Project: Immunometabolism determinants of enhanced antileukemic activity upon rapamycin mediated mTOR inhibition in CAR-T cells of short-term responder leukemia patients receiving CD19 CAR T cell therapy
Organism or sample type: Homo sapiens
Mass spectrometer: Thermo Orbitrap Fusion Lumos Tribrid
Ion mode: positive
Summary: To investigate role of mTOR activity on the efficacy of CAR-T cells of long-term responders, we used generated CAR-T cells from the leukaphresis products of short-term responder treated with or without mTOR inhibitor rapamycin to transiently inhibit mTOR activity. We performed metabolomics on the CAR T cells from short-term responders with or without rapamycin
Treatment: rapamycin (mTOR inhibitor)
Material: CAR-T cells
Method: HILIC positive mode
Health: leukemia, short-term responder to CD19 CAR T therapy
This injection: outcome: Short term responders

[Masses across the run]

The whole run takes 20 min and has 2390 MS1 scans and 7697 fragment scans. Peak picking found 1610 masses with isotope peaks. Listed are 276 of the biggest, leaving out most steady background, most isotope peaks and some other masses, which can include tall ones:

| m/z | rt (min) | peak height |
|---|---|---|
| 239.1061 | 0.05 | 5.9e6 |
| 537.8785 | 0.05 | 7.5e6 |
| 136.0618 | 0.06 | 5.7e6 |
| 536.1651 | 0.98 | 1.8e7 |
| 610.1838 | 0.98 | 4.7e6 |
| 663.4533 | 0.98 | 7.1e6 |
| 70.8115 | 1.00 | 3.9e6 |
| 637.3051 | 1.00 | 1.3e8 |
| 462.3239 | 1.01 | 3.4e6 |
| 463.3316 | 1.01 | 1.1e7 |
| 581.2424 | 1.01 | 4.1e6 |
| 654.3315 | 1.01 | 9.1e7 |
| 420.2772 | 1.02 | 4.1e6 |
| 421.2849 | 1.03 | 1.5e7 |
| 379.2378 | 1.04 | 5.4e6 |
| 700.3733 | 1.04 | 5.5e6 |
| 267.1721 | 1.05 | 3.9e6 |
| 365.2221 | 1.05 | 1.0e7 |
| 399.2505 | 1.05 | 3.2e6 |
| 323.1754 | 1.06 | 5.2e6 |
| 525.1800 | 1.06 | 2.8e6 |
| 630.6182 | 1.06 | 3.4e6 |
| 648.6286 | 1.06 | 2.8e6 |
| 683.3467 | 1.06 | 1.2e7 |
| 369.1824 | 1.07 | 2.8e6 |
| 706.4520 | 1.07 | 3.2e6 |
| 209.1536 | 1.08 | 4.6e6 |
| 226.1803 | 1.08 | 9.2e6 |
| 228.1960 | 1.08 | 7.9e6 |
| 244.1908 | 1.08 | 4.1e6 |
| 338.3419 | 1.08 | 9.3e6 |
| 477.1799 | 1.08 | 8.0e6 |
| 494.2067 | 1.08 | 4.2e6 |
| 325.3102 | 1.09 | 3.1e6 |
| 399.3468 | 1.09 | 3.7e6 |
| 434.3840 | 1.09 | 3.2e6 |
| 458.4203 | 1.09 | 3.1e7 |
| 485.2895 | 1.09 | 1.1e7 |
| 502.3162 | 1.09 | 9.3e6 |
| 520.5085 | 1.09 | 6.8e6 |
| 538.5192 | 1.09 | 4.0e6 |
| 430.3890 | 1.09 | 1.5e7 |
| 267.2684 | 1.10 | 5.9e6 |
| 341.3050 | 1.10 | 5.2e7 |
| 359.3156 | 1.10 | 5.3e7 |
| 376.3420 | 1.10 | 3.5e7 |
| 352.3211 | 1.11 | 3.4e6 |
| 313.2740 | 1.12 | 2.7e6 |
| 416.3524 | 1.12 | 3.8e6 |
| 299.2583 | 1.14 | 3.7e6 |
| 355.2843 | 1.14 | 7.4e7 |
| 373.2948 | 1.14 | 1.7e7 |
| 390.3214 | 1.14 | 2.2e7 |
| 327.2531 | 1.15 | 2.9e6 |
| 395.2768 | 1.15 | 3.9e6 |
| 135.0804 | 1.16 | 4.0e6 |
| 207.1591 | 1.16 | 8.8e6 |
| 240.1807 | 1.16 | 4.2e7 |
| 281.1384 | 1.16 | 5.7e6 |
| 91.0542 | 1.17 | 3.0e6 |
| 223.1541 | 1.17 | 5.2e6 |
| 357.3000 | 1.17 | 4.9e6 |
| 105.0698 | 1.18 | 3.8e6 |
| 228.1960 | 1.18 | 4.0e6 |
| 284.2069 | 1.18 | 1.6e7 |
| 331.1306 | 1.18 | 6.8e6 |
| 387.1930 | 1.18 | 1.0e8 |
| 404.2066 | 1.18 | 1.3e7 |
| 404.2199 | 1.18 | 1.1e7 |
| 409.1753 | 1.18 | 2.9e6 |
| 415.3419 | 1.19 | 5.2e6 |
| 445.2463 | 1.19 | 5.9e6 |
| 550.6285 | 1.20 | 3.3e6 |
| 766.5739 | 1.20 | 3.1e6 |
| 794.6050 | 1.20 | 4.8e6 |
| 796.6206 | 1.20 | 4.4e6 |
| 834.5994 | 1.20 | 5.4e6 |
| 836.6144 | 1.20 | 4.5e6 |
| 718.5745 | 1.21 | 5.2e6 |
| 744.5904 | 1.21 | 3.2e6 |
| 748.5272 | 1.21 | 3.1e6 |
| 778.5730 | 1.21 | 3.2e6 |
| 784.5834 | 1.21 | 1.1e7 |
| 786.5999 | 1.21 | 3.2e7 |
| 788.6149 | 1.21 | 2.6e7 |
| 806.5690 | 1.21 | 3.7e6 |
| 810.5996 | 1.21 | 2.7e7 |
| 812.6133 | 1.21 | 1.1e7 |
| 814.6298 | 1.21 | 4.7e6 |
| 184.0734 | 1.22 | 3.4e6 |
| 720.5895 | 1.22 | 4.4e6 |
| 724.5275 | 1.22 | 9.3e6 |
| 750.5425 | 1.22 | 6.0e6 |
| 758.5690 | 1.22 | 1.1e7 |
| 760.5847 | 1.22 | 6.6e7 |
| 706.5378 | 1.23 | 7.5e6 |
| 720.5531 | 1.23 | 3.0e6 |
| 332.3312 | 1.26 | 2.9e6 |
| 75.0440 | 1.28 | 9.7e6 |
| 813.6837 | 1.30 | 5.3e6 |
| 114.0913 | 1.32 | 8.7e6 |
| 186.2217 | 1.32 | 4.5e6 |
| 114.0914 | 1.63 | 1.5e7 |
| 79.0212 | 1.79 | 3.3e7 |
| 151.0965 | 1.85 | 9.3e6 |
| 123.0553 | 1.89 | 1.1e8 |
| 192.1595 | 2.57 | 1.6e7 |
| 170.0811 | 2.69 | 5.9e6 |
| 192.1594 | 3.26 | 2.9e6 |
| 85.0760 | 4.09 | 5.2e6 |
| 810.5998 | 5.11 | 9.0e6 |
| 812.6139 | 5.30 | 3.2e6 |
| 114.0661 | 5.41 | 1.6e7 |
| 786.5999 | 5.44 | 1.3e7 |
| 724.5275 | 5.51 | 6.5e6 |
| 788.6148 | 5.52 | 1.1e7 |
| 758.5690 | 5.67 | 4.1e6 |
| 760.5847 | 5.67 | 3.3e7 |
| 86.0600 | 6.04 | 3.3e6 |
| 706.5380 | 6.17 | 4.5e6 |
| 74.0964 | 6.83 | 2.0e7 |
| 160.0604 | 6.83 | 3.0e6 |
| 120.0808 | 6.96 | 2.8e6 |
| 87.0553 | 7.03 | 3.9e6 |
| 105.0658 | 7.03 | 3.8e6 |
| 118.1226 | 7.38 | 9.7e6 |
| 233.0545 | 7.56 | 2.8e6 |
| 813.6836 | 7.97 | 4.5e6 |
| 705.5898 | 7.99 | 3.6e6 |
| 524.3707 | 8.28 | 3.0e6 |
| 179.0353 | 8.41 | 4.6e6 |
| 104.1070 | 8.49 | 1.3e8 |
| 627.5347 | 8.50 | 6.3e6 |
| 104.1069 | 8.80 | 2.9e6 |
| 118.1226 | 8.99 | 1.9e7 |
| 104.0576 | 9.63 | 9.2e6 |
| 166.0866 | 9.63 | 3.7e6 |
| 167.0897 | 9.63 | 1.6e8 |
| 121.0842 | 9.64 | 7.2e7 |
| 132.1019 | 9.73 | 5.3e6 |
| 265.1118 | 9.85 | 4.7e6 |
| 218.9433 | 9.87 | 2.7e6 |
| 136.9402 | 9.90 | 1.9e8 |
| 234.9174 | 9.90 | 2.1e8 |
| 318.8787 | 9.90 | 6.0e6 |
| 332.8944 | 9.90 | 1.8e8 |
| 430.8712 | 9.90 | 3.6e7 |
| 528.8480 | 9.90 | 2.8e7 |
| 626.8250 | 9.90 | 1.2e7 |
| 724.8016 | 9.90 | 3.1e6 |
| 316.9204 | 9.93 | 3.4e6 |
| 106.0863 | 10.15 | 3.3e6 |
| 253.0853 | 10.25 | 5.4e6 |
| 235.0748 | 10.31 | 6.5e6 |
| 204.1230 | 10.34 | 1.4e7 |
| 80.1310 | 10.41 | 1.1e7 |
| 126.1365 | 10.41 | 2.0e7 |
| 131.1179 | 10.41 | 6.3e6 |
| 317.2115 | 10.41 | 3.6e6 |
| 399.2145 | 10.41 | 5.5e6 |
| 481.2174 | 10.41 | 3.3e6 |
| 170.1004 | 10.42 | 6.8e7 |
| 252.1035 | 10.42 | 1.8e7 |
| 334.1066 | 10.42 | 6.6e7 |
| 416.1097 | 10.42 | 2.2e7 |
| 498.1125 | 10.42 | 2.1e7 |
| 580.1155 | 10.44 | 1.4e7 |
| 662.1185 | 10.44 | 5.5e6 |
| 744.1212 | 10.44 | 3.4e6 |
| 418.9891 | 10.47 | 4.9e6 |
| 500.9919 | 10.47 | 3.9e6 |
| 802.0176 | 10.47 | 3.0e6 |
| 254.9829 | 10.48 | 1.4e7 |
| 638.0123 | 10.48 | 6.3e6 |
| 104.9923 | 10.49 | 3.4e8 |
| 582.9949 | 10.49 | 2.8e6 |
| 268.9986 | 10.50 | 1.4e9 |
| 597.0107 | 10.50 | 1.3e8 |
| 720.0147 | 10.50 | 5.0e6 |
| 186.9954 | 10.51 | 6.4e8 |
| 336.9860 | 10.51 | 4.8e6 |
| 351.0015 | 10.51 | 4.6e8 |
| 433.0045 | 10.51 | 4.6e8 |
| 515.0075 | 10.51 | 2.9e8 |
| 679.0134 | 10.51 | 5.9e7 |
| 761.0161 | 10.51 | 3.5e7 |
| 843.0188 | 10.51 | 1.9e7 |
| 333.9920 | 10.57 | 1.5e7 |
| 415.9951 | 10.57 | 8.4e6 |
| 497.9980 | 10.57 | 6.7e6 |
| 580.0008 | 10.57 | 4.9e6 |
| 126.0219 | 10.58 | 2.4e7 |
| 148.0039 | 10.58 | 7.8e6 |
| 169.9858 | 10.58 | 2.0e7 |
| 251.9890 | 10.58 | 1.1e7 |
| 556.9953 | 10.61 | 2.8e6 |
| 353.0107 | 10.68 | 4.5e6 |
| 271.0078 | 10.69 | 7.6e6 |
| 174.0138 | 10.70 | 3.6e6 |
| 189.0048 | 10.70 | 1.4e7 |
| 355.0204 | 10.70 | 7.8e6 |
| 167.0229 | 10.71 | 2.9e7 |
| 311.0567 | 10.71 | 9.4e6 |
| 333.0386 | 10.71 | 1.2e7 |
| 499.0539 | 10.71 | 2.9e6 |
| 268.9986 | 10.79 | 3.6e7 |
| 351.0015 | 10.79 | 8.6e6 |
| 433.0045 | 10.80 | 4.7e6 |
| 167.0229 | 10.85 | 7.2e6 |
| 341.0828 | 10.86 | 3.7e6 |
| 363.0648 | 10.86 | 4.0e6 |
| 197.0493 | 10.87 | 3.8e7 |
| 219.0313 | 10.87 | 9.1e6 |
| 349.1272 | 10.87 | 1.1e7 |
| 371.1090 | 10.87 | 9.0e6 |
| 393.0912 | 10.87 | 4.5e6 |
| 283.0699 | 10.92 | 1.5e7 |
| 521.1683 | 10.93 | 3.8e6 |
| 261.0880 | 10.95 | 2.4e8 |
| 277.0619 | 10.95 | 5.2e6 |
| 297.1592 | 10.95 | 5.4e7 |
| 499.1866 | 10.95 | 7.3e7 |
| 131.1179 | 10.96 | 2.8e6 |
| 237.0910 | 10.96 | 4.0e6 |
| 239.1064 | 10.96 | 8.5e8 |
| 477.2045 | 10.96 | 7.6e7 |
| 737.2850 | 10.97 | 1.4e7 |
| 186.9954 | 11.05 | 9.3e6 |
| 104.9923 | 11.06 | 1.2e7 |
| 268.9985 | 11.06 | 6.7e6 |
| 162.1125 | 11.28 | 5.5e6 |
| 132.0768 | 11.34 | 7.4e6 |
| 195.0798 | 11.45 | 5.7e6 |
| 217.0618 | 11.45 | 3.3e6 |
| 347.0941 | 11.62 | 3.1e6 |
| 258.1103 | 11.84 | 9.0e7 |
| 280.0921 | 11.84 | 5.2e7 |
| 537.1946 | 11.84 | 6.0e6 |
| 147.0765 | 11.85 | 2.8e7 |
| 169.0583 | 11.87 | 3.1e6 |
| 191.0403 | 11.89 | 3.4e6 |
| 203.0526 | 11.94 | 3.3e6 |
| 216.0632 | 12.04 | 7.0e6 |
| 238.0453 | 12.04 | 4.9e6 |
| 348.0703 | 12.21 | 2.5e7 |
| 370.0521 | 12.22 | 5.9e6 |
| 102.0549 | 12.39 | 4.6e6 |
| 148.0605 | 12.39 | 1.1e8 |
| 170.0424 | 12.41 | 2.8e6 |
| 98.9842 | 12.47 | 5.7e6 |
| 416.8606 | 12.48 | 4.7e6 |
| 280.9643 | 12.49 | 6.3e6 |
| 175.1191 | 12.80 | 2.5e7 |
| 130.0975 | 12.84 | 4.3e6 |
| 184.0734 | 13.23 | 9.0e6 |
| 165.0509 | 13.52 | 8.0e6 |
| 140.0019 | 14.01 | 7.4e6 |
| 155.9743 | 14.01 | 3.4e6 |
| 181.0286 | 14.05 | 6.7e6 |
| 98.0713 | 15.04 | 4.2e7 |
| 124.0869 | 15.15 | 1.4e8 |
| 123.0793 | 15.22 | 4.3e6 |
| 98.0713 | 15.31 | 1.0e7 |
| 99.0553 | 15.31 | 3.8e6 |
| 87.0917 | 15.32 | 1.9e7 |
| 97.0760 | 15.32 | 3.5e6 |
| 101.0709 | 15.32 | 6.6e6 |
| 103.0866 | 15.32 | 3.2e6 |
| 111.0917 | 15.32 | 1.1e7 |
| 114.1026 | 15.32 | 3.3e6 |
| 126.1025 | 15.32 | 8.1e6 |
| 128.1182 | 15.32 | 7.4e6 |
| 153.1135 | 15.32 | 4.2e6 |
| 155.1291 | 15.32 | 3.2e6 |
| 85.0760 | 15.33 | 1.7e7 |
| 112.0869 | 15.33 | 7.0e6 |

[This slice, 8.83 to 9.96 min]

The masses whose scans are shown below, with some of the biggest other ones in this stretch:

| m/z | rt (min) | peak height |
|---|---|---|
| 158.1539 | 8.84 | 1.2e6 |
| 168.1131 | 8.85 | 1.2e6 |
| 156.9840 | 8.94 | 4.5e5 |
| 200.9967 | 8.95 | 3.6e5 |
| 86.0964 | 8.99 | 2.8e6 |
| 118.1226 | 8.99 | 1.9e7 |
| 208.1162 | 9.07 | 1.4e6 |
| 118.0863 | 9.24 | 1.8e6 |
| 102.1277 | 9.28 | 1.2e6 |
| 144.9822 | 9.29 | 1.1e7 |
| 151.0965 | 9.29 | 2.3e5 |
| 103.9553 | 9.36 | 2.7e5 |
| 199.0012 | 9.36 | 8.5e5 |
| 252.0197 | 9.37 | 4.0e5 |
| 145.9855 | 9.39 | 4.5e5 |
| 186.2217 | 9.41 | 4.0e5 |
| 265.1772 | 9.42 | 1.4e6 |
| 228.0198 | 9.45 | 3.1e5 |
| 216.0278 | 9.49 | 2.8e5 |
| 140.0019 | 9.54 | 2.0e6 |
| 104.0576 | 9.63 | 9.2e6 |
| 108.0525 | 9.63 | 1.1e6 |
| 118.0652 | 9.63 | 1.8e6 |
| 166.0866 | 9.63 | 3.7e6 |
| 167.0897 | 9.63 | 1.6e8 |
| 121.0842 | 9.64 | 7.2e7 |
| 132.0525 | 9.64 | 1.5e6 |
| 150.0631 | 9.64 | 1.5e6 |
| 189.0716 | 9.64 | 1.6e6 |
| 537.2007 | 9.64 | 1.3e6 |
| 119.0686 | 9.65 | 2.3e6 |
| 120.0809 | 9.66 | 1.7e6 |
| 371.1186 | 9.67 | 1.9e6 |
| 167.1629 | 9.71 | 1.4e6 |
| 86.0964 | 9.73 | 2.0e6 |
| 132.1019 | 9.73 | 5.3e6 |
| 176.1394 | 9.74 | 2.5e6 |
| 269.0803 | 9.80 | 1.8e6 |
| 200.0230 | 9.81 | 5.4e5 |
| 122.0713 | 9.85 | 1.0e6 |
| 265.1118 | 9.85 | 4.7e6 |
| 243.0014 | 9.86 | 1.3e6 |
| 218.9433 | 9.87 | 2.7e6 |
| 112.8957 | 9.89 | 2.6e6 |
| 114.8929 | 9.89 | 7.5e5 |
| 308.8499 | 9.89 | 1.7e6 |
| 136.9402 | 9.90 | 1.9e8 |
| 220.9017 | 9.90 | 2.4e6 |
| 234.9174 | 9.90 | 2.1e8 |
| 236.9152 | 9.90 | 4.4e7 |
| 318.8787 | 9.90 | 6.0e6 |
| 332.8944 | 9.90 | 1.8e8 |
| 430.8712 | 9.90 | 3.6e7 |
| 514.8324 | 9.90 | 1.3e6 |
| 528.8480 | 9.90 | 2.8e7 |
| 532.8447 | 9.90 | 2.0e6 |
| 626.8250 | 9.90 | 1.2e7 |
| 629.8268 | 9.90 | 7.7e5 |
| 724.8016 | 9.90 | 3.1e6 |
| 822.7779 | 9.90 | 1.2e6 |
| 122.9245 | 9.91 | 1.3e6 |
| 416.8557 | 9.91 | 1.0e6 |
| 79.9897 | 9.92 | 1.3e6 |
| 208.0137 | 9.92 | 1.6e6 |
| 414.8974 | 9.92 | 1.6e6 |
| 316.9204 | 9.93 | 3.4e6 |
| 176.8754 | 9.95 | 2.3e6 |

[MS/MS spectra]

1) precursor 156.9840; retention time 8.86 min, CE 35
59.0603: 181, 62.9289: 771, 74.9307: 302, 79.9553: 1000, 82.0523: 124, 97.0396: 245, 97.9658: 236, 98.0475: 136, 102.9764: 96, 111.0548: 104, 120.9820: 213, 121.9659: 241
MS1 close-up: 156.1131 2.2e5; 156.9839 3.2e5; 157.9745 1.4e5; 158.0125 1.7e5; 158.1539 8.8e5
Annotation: Reads as inorganic or metal-containing ion.

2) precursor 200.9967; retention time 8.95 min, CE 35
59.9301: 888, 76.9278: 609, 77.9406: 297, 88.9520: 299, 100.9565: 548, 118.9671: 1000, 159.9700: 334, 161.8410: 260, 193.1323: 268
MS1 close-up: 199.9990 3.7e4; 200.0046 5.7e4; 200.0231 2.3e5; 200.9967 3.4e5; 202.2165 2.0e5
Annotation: Reads as inorganic or metal-containing ion.

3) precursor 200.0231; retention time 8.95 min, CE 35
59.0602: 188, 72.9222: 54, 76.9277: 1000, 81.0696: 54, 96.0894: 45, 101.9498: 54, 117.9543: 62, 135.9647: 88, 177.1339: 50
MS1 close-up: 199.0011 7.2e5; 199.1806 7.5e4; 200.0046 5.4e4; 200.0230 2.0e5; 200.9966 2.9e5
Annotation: Reads as inorganic or metal-containing ion.

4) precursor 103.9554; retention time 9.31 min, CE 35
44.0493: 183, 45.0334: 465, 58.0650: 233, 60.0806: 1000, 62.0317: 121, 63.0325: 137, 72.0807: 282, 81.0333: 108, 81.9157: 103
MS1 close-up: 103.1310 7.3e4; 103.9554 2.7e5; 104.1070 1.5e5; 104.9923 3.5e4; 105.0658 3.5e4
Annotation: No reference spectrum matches. Formula: undetermined.

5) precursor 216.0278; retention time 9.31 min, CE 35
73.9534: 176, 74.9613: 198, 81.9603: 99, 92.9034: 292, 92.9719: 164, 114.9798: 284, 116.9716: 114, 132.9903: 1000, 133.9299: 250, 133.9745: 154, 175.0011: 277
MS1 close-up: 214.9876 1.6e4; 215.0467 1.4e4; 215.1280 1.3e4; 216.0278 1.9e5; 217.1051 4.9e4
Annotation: Reads as inorganic or metal-containing ion.

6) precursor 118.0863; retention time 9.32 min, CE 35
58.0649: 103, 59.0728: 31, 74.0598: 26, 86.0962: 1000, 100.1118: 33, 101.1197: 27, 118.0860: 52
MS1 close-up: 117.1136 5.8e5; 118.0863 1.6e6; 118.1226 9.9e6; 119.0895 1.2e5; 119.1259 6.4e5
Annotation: Ion formula C5H12NO2+; adduct and structure open. The spectrum may be mixed.

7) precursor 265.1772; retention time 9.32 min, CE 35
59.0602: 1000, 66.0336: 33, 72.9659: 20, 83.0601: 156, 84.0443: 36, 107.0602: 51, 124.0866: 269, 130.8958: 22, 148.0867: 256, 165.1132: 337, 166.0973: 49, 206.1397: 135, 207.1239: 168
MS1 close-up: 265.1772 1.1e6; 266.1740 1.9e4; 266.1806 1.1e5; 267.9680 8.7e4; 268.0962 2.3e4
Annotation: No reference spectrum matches. Ranked ion formulas (unconfirmed): C12H21N6O+, score 0.64. If right, neutral C12H20N6O, [M+H]+. Under C12H21N6O+: assigned product ions: 207.1239 C10H15N4O+, 206.1397 C10H16N5+, 166.0973 C8H12N3O+, 165.1132 C8H13N4+, 148.0867 C8H10N3+, 124.0866 C6H10N3+, 107.0602 C6H7N2+, 83.0601 C4H7N2+, 59.0602 C2H7N2+.

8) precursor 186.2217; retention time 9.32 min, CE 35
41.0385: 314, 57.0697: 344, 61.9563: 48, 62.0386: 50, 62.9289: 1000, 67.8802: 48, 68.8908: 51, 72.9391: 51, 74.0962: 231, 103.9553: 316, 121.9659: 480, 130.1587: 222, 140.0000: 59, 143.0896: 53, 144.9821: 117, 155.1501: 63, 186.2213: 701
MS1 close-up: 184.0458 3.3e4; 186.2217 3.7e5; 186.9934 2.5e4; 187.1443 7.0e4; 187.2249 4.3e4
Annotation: Ion formula C12H28N+; adduct and structure open. Much of the strong signal is not assigned to this ion.

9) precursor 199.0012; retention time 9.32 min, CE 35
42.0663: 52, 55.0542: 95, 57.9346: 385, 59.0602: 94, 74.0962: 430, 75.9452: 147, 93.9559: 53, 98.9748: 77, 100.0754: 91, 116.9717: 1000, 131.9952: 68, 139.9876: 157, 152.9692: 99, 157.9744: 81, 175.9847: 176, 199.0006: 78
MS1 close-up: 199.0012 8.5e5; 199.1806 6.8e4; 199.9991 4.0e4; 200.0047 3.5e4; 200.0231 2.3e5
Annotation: Reads as inorganic or metal-containing ion.

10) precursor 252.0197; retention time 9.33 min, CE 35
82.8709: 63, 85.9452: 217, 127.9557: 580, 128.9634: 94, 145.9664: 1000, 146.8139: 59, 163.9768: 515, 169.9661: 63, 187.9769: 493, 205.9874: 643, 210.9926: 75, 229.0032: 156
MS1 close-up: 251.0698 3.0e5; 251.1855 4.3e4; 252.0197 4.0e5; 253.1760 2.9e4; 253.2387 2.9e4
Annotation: Reads as inorganic or metal-containing ion.

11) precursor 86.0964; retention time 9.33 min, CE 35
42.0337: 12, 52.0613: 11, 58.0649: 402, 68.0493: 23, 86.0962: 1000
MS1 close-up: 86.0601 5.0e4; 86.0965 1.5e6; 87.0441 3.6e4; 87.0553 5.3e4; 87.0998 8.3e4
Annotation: C5H12N+; most likely C5H11N as [M+H]+. No structure assigned.
Peak assignments:
m/z 58.0649 C3H8N+ (loss of C2H4)
m/z 86.0962 C5H12N+ (precursor)
Structure candidates for C5H11N [M+H]+, most likely first:
5% N-ethenylpropan-1-amine, C=CNCCC
4% 2-ethyl-3-methylaziridine, CCC1NC1C
4% 2-ethyl-2-methylaziridine, CCC1(C)CN1
87% not listed

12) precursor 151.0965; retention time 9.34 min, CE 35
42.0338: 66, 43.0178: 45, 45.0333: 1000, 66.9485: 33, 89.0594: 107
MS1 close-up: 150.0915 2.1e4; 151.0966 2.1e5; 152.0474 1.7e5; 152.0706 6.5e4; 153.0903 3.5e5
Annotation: Tentatively Triethylene glycol, OCCOCCOCCO or a related isomer (C6H14O4, [M+H]+). Likely class: Organooxygen compounds.
Peak assignments:
m/z 43.0178 C2H3O+
m/z 45.0333 C2H5O+ (loss of C4H10O3)
m/z 89.0594 C4H9O2+ (loss of C2H6O2)
Structure candidates for C6H14O4 [M+H]+, most likely first:
45% Triethylene glycol, OCCOCCOCCO
55% not listed

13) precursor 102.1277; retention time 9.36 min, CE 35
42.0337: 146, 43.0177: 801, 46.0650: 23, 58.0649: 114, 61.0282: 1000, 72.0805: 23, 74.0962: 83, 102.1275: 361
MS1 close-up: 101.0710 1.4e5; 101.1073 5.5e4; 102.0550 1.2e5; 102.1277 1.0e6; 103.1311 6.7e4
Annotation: Ion formula C6H16N+; adduct and structure open. Much of the strong signal is not assigned to this ion.

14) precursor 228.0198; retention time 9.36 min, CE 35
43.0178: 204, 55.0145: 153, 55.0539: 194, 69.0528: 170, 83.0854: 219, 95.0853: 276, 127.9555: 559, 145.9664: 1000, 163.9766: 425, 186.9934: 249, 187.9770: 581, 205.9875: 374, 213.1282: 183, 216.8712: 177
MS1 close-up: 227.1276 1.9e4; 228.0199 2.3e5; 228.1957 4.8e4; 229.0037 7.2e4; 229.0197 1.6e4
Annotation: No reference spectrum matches. Formula: undetermined.

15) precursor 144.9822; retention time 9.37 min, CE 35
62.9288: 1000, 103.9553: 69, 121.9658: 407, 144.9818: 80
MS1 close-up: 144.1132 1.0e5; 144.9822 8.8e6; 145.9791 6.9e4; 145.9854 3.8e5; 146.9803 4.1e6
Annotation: Reads as inorganic or metal-containing ion.

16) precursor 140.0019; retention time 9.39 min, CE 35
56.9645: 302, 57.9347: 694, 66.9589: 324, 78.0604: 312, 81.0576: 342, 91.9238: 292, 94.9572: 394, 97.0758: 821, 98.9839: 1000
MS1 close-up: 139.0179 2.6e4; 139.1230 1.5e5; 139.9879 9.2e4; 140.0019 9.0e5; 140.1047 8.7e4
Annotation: Reads as inorganic or metal-containing ion.

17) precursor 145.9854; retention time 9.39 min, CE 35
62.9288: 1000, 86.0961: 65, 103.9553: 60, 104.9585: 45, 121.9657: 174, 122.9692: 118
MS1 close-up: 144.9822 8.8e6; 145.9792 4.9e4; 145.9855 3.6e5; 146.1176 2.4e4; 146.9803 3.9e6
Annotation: Reads as inorganic or metal-containing ion.

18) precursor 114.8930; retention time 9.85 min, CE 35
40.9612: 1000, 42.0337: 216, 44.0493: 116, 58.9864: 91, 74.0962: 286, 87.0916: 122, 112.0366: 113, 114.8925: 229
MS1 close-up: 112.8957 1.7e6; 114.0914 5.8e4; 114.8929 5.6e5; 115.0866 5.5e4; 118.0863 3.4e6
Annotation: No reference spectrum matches. Formula: undetermined.

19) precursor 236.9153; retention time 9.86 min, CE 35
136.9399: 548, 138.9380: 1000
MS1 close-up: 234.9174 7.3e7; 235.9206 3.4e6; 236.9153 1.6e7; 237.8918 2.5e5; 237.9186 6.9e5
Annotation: Reads as inorganic or metal-containing ion.

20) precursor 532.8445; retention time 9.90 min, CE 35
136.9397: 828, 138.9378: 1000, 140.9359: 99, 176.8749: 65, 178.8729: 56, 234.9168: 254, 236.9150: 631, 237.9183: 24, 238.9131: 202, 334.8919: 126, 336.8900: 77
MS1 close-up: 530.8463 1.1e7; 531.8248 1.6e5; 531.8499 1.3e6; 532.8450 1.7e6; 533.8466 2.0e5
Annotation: Reads as inorganic or metal-containing ion.

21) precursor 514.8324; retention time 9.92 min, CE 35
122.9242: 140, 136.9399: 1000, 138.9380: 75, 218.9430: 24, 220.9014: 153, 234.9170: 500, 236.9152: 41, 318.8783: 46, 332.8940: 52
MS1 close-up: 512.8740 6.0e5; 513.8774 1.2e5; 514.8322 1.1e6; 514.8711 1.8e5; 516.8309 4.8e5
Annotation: Reads as inorganic or metal-containing ion.

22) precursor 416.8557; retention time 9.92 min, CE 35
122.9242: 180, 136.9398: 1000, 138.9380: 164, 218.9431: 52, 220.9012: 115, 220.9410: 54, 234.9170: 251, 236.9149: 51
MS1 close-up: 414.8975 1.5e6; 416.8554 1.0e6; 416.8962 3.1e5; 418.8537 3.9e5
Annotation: Reads as inorganic or metal-containing ion.

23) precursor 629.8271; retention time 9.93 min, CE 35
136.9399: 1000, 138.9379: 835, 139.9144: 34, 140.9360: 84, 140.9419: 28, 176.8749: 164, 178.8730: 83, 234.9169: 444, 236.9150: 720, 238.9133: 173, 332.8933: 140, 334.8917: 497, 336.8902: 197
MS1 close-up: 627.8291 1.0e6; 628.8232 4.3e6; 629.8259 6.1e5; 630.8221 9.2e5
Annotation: Reads as inorganic or metal-containing ion.

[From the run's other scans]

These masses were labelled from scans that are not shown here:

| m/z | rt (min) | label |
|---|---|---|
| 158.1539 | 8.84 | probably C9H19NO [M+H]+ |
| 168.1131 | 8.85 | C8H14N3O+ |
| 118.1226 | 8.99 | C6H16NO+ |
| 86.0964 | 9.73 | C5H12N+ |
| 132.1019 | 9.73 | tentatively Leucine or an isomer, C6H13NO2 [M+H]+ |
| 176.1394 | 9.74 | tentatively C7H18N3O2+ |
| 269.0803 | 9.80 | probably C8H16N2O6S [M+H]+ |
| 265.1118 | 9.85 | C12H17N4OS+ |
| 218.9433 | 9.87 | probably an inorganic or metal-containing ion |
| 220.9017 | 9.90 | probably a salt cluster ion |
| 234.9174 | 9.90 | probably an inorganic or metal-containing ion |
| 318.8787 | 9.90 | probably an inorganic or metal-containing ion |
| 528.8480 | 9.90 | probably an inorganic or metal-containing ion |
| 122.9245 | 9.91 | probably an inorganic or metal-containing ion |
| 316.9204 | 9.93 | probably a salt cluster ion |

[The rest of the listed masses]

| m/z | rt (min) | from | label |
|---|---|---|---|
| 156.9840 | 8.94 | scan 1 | probably an inorganic or metal-containing ion |
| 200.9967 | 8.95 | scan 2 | probably an inorganic or metal-containing ion |
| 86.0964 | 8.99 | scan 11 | probably C5H11N [M+H]+ |
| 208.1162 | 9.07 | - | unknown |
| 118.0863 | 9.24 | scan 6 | probably C5H12NO2+ (the spectrum may be mixed) |
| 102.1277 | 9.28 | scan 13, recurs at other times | probably C6H16N+ (the spectrum may be mixed) (perhaps background, or a peak's tail) |
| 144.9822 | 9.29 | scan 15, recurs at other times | probably an inorganic or metal-containing ion (perhaps background, or a peak's tail) |
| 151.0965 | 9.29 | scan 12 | tentatively Triethylene glycol or an isomer, C6H14O4 [M+H]+, usually a lab contaminant |
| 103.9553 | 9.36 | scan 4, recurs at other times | unknown (perhaps background, or a peak's tail) |
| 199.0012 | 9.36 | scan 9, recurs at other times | probably an inorganic or metal-containing ion (perhaps background, or a peak's tail) |
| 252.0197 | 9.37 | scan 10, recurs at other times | probably an inorganic or metal-containing ion (perhaps background, or a peak's tail) |
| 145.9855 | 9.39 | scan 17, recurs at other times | probably an inorganic or metal-containing ion (perhaps background, or a peak's tail) |
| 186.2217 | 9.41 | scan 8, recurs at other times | probably C12H28N+ (the spectrum may be mixed) (perhaps background, or a peak's tail) |
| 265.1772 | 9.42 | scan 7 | unknown |
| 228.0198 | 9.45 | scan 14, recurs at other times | unknown (perhaps background, or a peak's tail) |
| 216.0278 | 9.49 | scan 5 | probably an inorganic or metal-containing ion |
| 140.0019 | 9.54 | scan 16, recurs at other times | probably an inorganic or metal-containing ion (perhaps background, or a peak's tail) |
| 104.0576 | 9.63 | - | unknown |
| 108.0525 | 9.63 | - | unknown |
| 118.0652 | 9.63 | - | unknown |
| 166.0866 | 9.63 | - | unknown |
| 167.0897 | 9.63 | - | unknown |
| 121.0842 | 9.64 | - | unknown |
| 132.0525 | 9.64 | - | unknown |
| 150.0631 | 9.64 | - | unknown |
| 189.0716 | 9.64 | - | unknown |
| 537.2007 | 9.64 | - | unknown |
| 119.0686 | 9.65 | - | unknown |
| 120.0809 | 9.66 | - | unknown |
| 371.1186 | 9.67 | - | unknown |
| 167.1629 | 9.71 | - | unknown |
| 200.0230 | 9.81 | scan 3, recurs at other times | probably an inorganic or metal-containing ion (perhaps background, or a peak's tail) |
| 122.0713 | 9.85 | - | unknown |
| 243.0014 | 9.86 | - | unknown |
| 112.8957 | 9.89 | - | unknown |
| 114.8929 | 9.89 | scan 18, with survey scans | probably an isotope peak of 112.8957 |
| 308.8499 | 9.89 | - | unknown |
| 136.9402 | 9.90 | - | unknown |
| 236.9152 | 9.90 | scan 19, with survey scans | probably an isotope peak of 234.9174 |
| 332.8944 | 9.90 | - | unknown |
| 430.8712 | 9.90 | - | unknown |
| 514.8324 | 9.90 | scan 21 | probably an inorganic or metal-containing ion |
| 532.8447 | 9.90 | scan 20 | probably an inorganic or metal-containing ion |
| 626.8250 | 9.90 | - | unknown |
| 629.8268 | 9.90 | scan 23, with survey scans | probably an isotope peak of 626.8250 |
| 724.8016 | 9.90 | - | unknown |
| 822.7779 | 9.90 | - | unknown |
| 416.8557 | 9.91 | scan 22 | probably an inorganic or metal-containing ion |
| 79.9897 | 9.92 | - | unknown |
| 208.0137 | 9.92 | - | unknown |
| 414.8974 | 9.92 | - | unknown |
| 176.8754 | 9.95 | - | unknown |